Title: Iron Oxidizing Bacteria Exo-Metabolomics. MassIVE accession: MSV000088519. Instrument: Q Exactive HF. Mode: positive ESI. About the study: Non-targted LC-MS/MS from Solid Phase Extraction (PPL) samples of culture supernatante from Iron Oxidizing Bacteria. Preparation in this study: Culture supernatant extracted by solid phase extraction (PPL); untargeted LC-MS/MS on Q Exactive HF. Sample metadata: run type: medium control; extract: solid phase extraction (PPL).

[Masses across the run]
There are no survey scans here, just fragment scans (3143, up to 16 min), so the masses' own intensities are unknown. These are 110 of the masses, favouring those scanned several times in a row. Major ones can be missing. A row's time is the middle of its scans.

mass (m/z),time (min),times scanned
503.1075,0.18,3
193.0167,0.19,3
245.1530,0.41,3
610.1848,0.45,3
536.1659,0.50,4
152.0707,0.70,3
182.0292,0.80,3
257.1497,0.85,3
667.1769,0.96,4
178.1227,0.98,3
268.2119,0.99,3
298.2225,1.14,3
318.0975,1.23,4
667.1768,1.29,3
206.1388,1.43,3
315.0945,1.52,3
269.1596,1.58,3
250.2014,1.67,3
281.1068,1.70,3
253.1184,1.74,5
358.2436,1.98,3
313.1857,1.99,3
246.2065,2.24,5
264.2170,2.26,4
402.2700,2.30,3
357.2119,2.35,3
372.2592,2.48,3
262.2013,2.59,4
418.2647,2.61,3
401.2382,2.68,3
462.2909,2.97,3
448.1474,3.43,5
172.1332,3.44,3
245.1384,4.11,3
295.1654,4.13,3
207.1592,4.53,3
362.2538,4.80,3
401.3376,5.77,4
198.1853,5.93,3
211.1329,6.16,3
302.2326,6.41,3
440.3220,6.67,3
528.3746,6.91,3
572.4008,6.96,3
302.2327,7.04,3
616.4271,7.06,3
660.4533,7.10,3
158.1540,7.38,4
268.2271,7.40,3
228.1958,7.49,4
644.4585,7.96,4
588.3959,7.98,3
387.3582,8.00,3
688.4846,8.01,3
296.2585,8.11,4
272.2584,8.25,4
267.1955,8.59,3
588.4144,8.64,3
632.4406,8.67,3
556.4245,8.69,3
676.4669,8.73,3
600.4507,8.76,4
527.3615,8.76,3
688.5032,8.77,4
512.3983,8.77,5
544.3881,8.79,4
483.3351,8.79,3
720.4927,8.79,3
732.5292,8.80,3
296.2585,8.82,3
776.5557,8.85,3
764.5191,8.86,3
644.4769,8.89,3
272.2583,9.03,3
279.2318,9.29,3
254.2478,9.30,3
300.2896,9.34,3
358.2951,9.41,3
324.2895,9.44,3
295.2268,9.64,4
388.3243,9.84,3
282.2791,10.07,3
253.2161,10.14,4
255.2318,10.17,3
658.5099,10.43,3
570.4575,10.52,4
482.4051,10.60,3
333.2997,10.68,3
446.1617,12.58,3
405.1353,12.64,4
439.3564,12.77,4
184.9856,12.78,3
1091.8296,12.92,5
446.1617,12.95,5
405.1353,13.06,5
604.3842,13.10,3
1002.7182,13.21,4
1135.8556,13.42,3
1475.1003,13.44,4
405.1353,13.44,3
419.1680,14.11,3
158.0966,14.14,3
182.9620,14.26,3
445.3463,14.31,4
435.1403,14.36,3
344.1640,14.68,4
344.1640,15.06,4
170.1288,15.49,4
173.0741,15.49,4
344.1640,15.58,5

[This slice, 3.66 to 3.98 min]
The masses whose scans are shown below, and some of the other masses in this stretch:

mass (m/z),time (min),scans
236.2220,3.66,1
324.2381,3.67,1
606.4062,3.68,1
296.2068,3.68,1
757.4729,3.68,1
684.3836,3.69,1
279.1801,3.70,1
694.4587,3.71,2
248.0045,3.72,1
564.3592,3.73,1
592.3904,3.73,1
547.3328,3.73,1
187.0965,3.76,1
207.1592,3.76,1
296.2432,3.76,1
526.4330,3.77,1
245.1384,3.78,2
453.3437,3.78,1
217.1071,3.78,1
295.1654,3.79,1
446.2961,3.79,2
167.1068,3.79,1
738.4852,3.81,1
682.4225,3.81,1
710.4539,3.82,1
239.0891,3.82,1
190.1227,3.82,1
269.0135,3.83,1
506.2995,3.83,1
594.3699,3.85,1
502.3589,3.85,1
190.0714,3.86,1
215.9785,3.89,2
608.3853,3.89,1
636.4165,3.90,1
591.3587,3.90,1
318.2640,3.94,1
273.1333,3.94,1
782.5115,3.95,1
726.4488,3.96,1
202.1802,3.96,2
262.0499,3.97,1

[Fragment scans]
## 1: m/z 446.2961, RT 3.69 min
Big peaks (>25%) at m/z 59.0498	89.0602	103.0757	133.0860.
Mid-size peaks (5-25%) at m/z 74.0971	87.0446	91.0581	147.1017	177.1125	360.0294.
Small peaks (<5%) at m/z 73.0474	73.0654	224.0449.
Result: Tentatively nonaethylene glycol monomethyl ether, COCCOCCOCCOCCOCCOCCOCCOCCOCCO (C19H40O10, [M+NH4]+). Likely class: Organooxygen compounds.
Fragment ions: 177.1125: C8H17O4+ | 147.1017: C7H15O3+ | 133.0860: C6H13O3+ | 103.0757: C5H11O2+ | 89.0602: C4H9O2+ | 87.0446: C4H7O2+ | 59.0498: C3H7O+
Possible structures for C19H40O10 [M+NH4]+ (probability): 0.60 nonaethylene glycol monomethyl ether, COCCOCCOCCOCCOCCOCCOCCOCCOCCO | 0.40 not listed

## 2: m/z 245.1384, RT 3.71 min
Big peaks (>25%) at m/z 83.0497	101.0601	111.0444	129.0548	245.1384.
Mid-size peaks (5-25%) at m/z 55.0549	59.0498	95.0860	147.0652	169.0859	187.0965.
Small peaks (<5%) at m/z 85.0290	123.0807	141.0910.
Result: Ion formula C12H21O5+; adduct and structure open.
Fragment ions: 245.1384: C12H21O5+ (precursor) | 187.0965: C9H15O4+ (C3H6O lost) | 169.0859: C9H13O3+ (C3H8O2 lost) | 147.0652: C6H11O4+ (C6H10O lost) | 141.0910: C8H13O2+ | 129.0548: C6H9O3+ | 111.0444: C6H7O2+ | 101.0601: C5H9O2+ | 95.0860: C7H11+ | 83.0497: C5H7O+ | 59.0498: C3H7O+ | 55.0549: C4H7+

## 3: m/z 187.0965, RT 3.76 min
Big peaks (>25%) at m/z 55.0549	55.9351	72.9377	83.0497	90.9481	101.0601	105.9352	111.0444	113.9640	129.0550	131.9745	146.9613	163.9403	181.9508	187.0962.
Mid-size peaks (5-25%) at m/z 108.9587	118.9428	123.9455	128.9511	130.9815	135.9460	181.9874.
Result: Ion formula C9H15O4+; adduct and structure open. Much of the strong signal is not assigned to this ion.

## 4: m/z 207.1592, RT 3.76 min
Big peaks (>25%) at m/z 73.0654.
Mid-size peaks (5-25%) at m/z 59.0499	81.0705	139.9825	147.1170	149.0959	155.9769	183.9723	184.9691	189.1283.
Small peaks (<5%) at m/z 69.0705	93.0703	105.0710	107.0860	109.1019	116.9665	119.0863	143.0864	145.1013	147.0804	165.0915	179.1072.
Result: Likely formula C10H22O4 ([M+H]+, ion C10H23O4+). Likely class: Organooxygen compounds.
Fragment ions: 81.0705: C6H9+ | 73.0654: C4H9O+ | 59.0499: C3H7O+
Possible structures for C10H22O4 [M+H]+ (probability): 0.25 COCC(C)OCC(C)OCC(C)O | 0.06 3-[3-(3-methoxypropoxy)propoxy]propan-1-ol, COCCCOCCCOCCCO | 0.06 2-[2-(2-methoxypropoxy)propoxy]propan-1-ol, COC(C)COC(C)COC(C)CO | 0.63 not listed

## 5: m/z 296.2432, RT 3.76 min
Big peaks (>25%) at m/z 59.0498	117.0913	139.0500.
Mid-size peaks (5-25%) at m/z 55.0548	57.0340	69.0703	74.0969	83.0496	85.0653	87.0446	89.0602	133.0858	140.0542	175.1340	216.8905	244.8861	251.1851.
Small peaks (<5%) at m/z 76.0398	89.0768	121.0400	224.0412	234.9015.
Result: Best ion formula, uncertain: C14H34NO5+. This spectrum alone may not be enough to confirm it.
Fragment ions: 133.0858: C6H13O3+ | 117.0913: C6H13O2+ | 89.0602: C4H9O2+ | 87.0446: C4H7O2+ | 85.0653: C5H9O+ | 83.0496: C5H7O+ | 69.0703: C5H9+ | 59.0498: C3H7O+ | 57.0340: C3H5O+ | 55.0548: C4H7+
Possible structures for C14H30O5 [M+NH4]+ (probability): 0.31 1-[2-[2-[2-(2-ethoxyethoxy)ethoxy]ethoxy]ethoxy]butane, CCCCOCCOCCOCCOCCOCC | 0.69 not listed

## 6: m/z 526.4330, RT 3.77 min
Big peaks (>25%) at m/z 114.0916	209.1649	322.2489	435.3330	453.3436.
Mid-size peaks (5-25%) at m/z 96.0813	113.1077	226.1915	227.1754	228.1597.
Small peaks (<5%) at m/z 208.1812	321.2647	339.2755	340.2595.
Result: Low-mass fragments fit 114.0916 C6H12NO+, 113.1077 C6H13N2+, 96.0813 C6H10N+. No confident formula. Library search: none.

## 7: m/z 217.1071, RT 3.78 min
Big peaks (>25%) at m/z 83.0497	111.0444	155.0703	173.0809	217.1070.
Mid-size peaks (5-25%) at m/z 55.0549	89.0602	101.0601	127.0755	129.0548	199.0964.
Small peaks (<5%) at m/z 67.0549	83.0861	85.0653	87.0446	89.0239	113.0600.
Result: Tentatively Lactone G (AA-DEG), O=C1CCCCC(=O)OCCOCCO1 (C10H16O5, [M+H]+).
Fragment ions: 217.1070: C10H17O5+ (precursor) | 199.0964: C10H15O4+ (H2O lost) | 173.0809: C8H13O4+ (C2H4O lost) | 155.0703: C8H11O3+ (C2H6O2 lost) | 129.0548: C6H9O3+ (C4H8O2 lost) | 127.0755: C7H11O2+ (C3H6O3 lost) | 111.0444: C6H7O2+ | 101.0601: C5H9O2+ | 89.0602: C4H9O2+ | 89.0239: C3H5O3+ | 87.0446: C4H7O2+ | 83.0497: C5H7O+ | 55.0549: C4H7+
Possible structures for C10H16O5 [M+H]+ (probability): 0.62 Lactone G (AA-DEG), O=C1CCCCC(=O)OCCOCCO1 | 0.38 not listed

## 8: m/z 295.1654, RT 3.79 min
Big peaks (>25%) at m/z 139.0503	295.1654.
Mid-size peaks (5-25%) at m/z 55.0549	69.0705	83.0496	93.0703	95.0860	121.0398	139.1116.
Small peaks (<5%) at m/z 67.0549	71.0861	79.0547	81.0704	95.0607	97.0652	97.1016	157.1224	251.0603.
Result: Best ion formula, uncertain: C15H23N2O4+. This spectrum alone may not be enough to confirm it.
Fragment ions: 295.1654: C15H23N2O4+ (precursor) | 139.1116: C9H15O+ | 139.0503: C6H7N2O2+ | 121.0398: C6H5N2O+ | 97.1016: C7H13+ | 97.0652: C6H9O+ | 95.0860: C7H11+ | 93.0703: C7H9+ | 83.0496: C5H7O+ | 69.0705: C5H9+ | 55.0549: C4H7+

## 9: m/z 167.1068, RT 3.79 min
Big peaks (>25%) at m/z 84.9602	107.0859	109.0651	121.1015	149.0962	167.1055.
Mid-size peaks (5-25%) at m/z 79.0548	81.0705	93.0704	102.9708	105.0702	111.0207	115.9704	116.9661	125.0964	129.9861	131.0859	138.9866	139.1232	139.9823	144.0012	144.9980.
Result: Ion formula C10H15O2+; adduct and structure open.
Fragment ions: 167.1055: C10H15O2+ (precursor) | 149.0962: C10H13O+ (H2O lost) | 131.0859: C10H11+ (2 H2O lost) | 125.0964: C8H13O+ (C2H2O lost) | 121.1015: C9H13+ (CH2O2 lost) | 109.0651: C7H9O+ (C3H6O lost) | 107.0859: C8H11+ (C2H4O2 lost) | 105.0702: C8H9+ (C2H6O2 lost) | 93.0704: C7H9+ (C3H6O2 lost) | 81.0705: C6H9+ (C4H6O2 lost) | 79.0548: C6H7+ (C4H8O2 lost)

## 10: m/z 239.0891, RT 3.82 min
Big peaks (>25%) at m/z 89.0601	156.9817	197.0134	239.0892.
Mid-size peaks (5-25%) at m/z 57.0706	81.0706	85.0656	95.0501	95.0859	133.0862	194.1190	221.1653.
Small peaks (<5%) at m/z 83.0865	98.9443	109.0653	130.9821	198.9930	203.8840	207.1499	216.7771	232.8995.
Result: Elutes with scan 7, and together they fit one molecule, C10H16O5, as [M+H]+ there and [M+Na]+ here. The ion is then C10H16NaO5+.

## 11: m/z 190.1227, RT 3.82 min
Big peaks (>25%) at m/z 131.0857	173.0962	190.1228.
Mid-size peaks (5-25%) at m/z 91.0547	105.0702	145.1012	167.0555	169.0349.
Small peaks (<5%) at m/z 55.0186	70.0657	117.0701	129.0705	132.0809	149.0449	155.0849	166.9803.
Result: Ion formula C12H16NO+; adduct and structure open.
Fragment ions: 190.1228: C12H16NO+ (precursor) | 173.0962: C12H13O+ (NH3 lost) | 145.1012: C11H13+ (CH3NO lost) | 131.0857: C10H11+ (C2H5NO lost) | 105.0702: C8H9+ (C4H7NO lost) | 91.0547: C7H7+ (C5H9NO lost) | 55.0186: C3H3O+

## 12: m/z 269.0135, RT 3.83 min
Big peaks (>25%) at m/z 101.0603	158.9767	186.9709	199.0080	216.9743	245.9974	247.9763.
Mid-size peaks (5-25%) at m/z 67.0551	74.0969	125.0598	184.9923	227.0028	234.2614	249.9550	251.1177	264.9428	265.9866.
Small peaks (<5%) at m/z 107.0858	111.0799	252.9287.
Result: Neutral losses: C2H2O to 227.0028. No confident formula. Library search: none.

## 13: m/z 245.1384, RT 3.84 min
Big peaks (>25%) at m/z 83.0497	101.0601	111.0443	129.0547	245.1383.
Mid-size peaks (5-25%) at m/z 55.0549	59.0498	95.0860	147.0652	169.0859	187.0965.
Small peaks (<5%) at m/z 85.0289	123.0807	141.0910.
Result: Ion formula C12H21O5+; adduct and structure open.
Fragment ions: 245.1383: C12H21O5+ (precursor) | 187.0965: C9H15O4+ (C3H6O lost) | 169.0859: C9H13O3+ (C3H8O2 lost) | 147.0652: C6H11O4+ (C6H10O lost) | 141.0910: C8H13O2+ | 129.0547: C6H9O3+ | 111.0443: C6H7O2+ | 101.0601: C5H9O2+ | 95.0860: C7H11+ | 83.0497: C5H7O+ | 59.0498: C3H7O+ | 55.0549: C4H7+

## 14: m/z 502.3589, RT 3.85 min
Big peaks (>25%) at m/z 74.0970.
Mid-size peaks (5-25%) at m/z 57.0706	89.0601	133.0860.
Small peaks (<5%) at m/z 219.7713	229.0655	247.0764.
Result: Low-mass fragments fit 133.0860 C6H13O3+, 89.0601 C4H9O2+, 74.0970 C4H12N+, 57.0706 C4H9+. No confident formula. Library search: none.

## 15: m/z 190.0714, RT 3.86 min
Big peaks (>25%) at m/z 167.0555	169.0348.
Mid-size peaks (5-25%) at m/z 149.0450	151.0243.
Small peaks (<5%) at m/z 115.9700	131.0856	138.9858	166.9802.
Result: Likely siloxane background ion.

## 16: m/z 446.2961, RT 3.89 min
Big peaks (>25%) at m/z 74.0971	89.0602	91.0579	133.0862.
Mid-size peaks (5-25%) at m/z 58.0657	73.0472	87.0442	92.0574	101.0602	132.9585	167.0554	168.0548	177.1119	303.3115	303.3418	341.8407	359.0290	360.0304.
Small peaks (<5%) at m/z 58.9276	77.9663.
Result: Ion formula C19H44NO10+; adduct and structure open.
Fragment ions: 177.1119: C8H17O4+ | 167.0554: C5H11O6+ | 133.0862: C6H13O3+ | 101.0602: C5H9O2+ | 89.0602: C4H9O2+ | 87.0442: C4H7O2+

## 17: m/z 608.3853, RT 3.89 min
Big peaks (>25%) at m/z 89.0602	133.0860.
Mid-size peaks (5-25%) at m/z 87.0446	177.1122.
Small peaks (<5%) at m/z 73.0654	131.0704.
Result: [M+NH4]+ of C26H54O14. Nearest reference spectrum HO-PEG13-OH, OCCOCCOCCOCCOCCOCCOCCOCCOCCOCCOCCOCCOCCO; the fit is partial, so an isomer is as likely.
Fragment ions: 177.1122: C8H17O4+ | 133.0860: C6H13O3+ | 89.0602: C4H9O2+ | 87.0446: C4H7O2+ | 73.0654: C4H9O+

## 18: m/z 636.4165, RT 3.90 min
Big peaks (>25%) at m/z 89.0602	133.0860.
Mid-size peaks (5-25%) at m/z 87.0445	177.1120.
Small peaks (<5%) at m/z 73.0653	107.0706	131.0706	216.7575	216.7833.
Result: Likely formula C28H58O14 ([M+NH4]+, ion C28H62NO14+).
Fragment ions: 177.1120: C8H17O4+ | 133.0860: C6H13O3+ | 89.0602: C4H9O2+ | 87.0445: C4H7O2+
Possible structures for C28H58O14 [M+NH4]+ (probability): 0.19 CCOCCOCCOCCOCCOCCOCCOCCOCCOCCOCCOCCOCCOCCO | 0.13 OCCOCCOCCOCCOCCOCCOCCCCOCCOCCOCCOCCOCCOCCO (in silico) | 0.68 not listed

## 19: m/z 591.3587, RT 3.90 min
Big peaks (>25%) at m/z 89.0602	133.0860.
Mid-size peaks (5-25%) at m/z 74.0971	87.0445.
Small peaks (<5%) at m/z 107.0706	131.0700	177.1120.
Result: Appears at about the same time as scan 17, and the two masses fit one molecule, C26H54O14, as [M+NH4]+ there and [M+H]+ here. [M+H]+ of C26H54O14. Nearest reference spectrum HO-PEG13-OH, OCCOCCOCCOCCOCCOCCOCCOCCOCCOCCOCCOCCOCCO; the fit is partial, so an isomer is as likely.
Fragment ions: 177.1120: C8H17O4+ | 133.0860: C6H13O3+ | 131.0700: C6H11O3+ | 89.0602: C4H9O2+ | 87.0445: C4H7O2+

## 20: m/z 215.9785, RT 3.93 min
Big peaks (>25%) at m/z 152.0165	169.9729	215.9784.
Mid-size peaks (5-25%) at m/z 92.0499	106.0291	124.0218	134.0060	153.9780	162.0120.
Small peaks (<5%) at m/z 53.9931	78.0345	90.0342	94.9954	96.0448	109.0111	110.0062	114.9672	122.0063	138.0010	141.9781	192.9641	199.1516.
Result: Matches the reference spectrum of 2-Benzothiazolesulfonic acid. Formula C7H5NO3S2, ion [M+H]+, structure OS(=O)(=O)c1nc2ccccc2s1. (Benzothiazoles).
Fragment ions: 215.9784: C7H6NO3S2+ (precursor) | 169.9729: C6H4NOS2+ (CH2O2 lost) | 153.9780: C6H4NS2+ (CH2O3 lost) | 152.0165: C7H6NOS+ (O2S lost) | 141.9781: C5H4NS2+ (C2H2O3 lost) | 138.0010: C6H4NOS+ (CH2O2S lost) | 134.0060: C7H4NS+ (*c1nc2ccccc2s1) | 124.0218: C6H6NS+ (CO3S lost) | 122.0063: C6H4NS+ (CH2O3S lost) | 114.9672: C4H3S2+ | 110.0062: C5H4NS+ | 109.0111: C6H5S+ | 106.0291: C6H4NO+ | 96.0448: C5H6NO+ | 92.0499: C6H6N+ | 90.0342: C6H4N+ | 78.0345: C5H4N+

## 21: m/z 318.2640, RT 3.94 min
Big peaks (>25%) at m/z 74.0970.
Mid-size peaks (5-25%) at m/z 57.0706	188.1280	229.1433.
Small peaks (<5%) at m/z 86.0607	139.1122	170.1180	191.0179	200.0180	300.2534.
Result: Ion formula C17H36NO4+; adduct and structure open.
Fragment ions: 188.1280: C9H18NO3+ | 74.0970: C4H12N+ | 57.0706: C4H9+

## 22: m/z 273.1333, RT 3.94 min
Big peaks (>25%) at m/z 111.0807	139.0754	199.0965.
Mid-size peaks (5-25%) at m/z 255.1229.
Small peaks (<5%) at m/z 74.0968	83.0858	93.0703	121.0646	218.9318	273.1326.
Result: Likely formula C13H20O6 ([M+H]+, ion C13H21O6+).
Fragment ions: 273.1326: C13H21O6+ (precursor) | 255.1229: C13H19O5+ (H2O lost) | 199.0965: C10H15O4+ (C3H6O2 lost) | 139.0754: C8H11O2+ | 111.0807: C7H11O+
Possible structures for C13H20O6 [M+H]+ (probability): 0.31 bis(oxiran-2-ylmethyl) heptanedioate, O=C(CCCCCC(=O)OCC1CO1)OCC1CO1 | 0.04 bis(oxiran-2-ylmethyl) 2-methylhexanedioate, CC(CCCC(=O)OCC1CO1)C(=O)OCC1CO1 | 0.04 dipropanoyl heptanedioate, CCC(=O)OC(=O)CCCCCC(=O)OC(=O)CC | 0.03 CCOC(=O)C1(O)CCCCCC(=O)C1OC(C)=O | 0.58 not listed

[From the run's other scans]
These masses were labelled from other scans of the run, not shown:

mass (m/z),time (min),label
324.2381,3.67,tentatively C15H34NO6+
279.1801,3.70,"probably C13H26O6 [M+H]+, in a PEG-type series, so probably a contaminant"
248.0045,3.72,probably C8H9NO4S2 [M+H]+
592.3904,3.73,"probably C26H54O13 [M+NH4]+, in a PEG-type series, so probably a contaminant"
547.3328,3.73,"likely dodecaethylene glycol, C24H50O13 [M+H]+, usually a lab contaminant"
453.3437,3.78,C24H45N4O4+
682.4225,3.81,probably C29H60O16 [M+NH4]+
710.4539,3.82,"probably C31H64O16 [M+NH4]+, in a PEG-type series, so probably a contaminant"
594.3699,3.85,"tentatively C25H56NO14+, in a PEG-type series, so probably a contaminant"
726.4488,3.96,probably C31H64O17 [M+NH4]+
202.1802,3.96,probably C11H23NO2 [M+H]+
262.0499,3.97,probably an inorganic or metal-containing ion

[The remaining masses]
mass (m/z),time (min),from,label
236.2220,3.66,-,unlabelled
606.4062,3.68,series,"likely an ethoxylated polymer, one of a series 44.026 Da apart in neutral mass"
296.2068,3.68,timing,"probably [M+NH4]+ of the molecule that gives 279.1801 (C13H26O6), in a PEG-type series, so probably a contaminant"
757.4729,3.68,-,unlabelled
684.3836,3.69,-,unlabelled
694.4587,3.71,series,"likely an ethoxylated polymer, one of a series 44.026 Da apart in neutral mass"
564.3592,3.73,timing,"probably [M+NH4]+ of the molecule that gives 547.3328 (likely dodecaethylene glycol), usually a lab contaminant"
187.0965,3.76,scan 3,probably C9H15O4+ (the spectrum may be mixed)
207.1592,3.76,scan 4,probably C10H22O4 [M+H]+
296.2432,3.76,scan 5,tentatively C14H34NO5+
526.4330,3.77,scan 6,unlabelled
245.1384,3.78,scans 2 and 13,C12H21O5+
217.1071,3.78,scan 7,"tentatively Lactone G (AA-DEG), C10H16O5 [M+H]+, usually a lab contaminant"
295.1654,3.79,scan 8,tentatively C15H23N2O4+
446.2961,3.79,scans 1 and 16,"tentatively nonaethylene glycol monomethyl ether, C19H40O10 [M+NH4]+, usually a lab contaminant"
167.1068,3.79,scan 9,C10H15O2+
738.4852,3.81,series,"likely an ethoxylated polymer, one of a series 44.026 Da apart in neutral mass"
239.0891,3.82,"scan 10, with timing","probably [M+Na]+ of the molecule that gives 217.1071 (tentatively Lactone G (AA-DEG)), usually a lab contaminant"
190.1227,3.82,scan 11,C12H16NO+
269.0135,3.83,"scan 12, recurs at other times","unlabelled (perhaps background, or a peak's tail)"
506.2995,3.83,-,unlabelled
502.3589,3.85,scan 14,unlabelled
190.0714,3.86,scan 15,probably a siloxane background ion
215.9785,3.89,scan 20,"putatively 2-Benzothiazolesulfonic acid, C7H5NO3S2 [M+H]+, usually a lab contaminant"
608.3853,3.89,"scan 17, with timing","probably [M+NH4]+ of the molecule that gives 591.3587 (tentatively HO-PEG13-OH or an isomer), usually a lab contaminant"
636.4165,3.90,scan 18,"probably C28H58O14 [M+NH4]+, in a PEG-type series, so probably a contaminant"
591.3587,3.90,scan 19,"tentatively HO-PEG13-OH or an isomer, C26H54O14 [M+H]+, usually a lab contaminant"
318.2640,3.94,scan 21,C17H36NO4+
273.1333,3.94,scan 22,probably C13H20O6 [M+H]+
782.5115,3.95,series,"likely an ethoxylated polymer, one of a series 44.026 Da apart in neutral mass"

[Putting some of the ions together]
- At 3.70 min, 2 masses probably come from one molecule, C13H26O6, in a PEG-type series, so probably a contaminant: 279.1801 [M+H]+ and 296.2068 [M+NH4]+.
- At 3.73 min, 2 masses probably come from one molecule, likely dodecaethylene glycol (C24H50O13), usually a lab contaminant: 547.3328 [M+H]+ and 564.3592 [M+NH4]+.
- At 3.78 min, 2 masses probably come from one molecule, tentatively Lactone G (AA-DEG) (C10H16O5), usually a lab contaminant: 217.1071 [M+H]+ and 239.0891 [M+Na]+.
- At 3.90 min, 2 masses probably come from one molecule, tentatively HO-PEG13-OH or an isomer (C26H54O14), usually a lab contaminant: 591.3587 [M+H]+ and 608.3853 [M+NH4]+.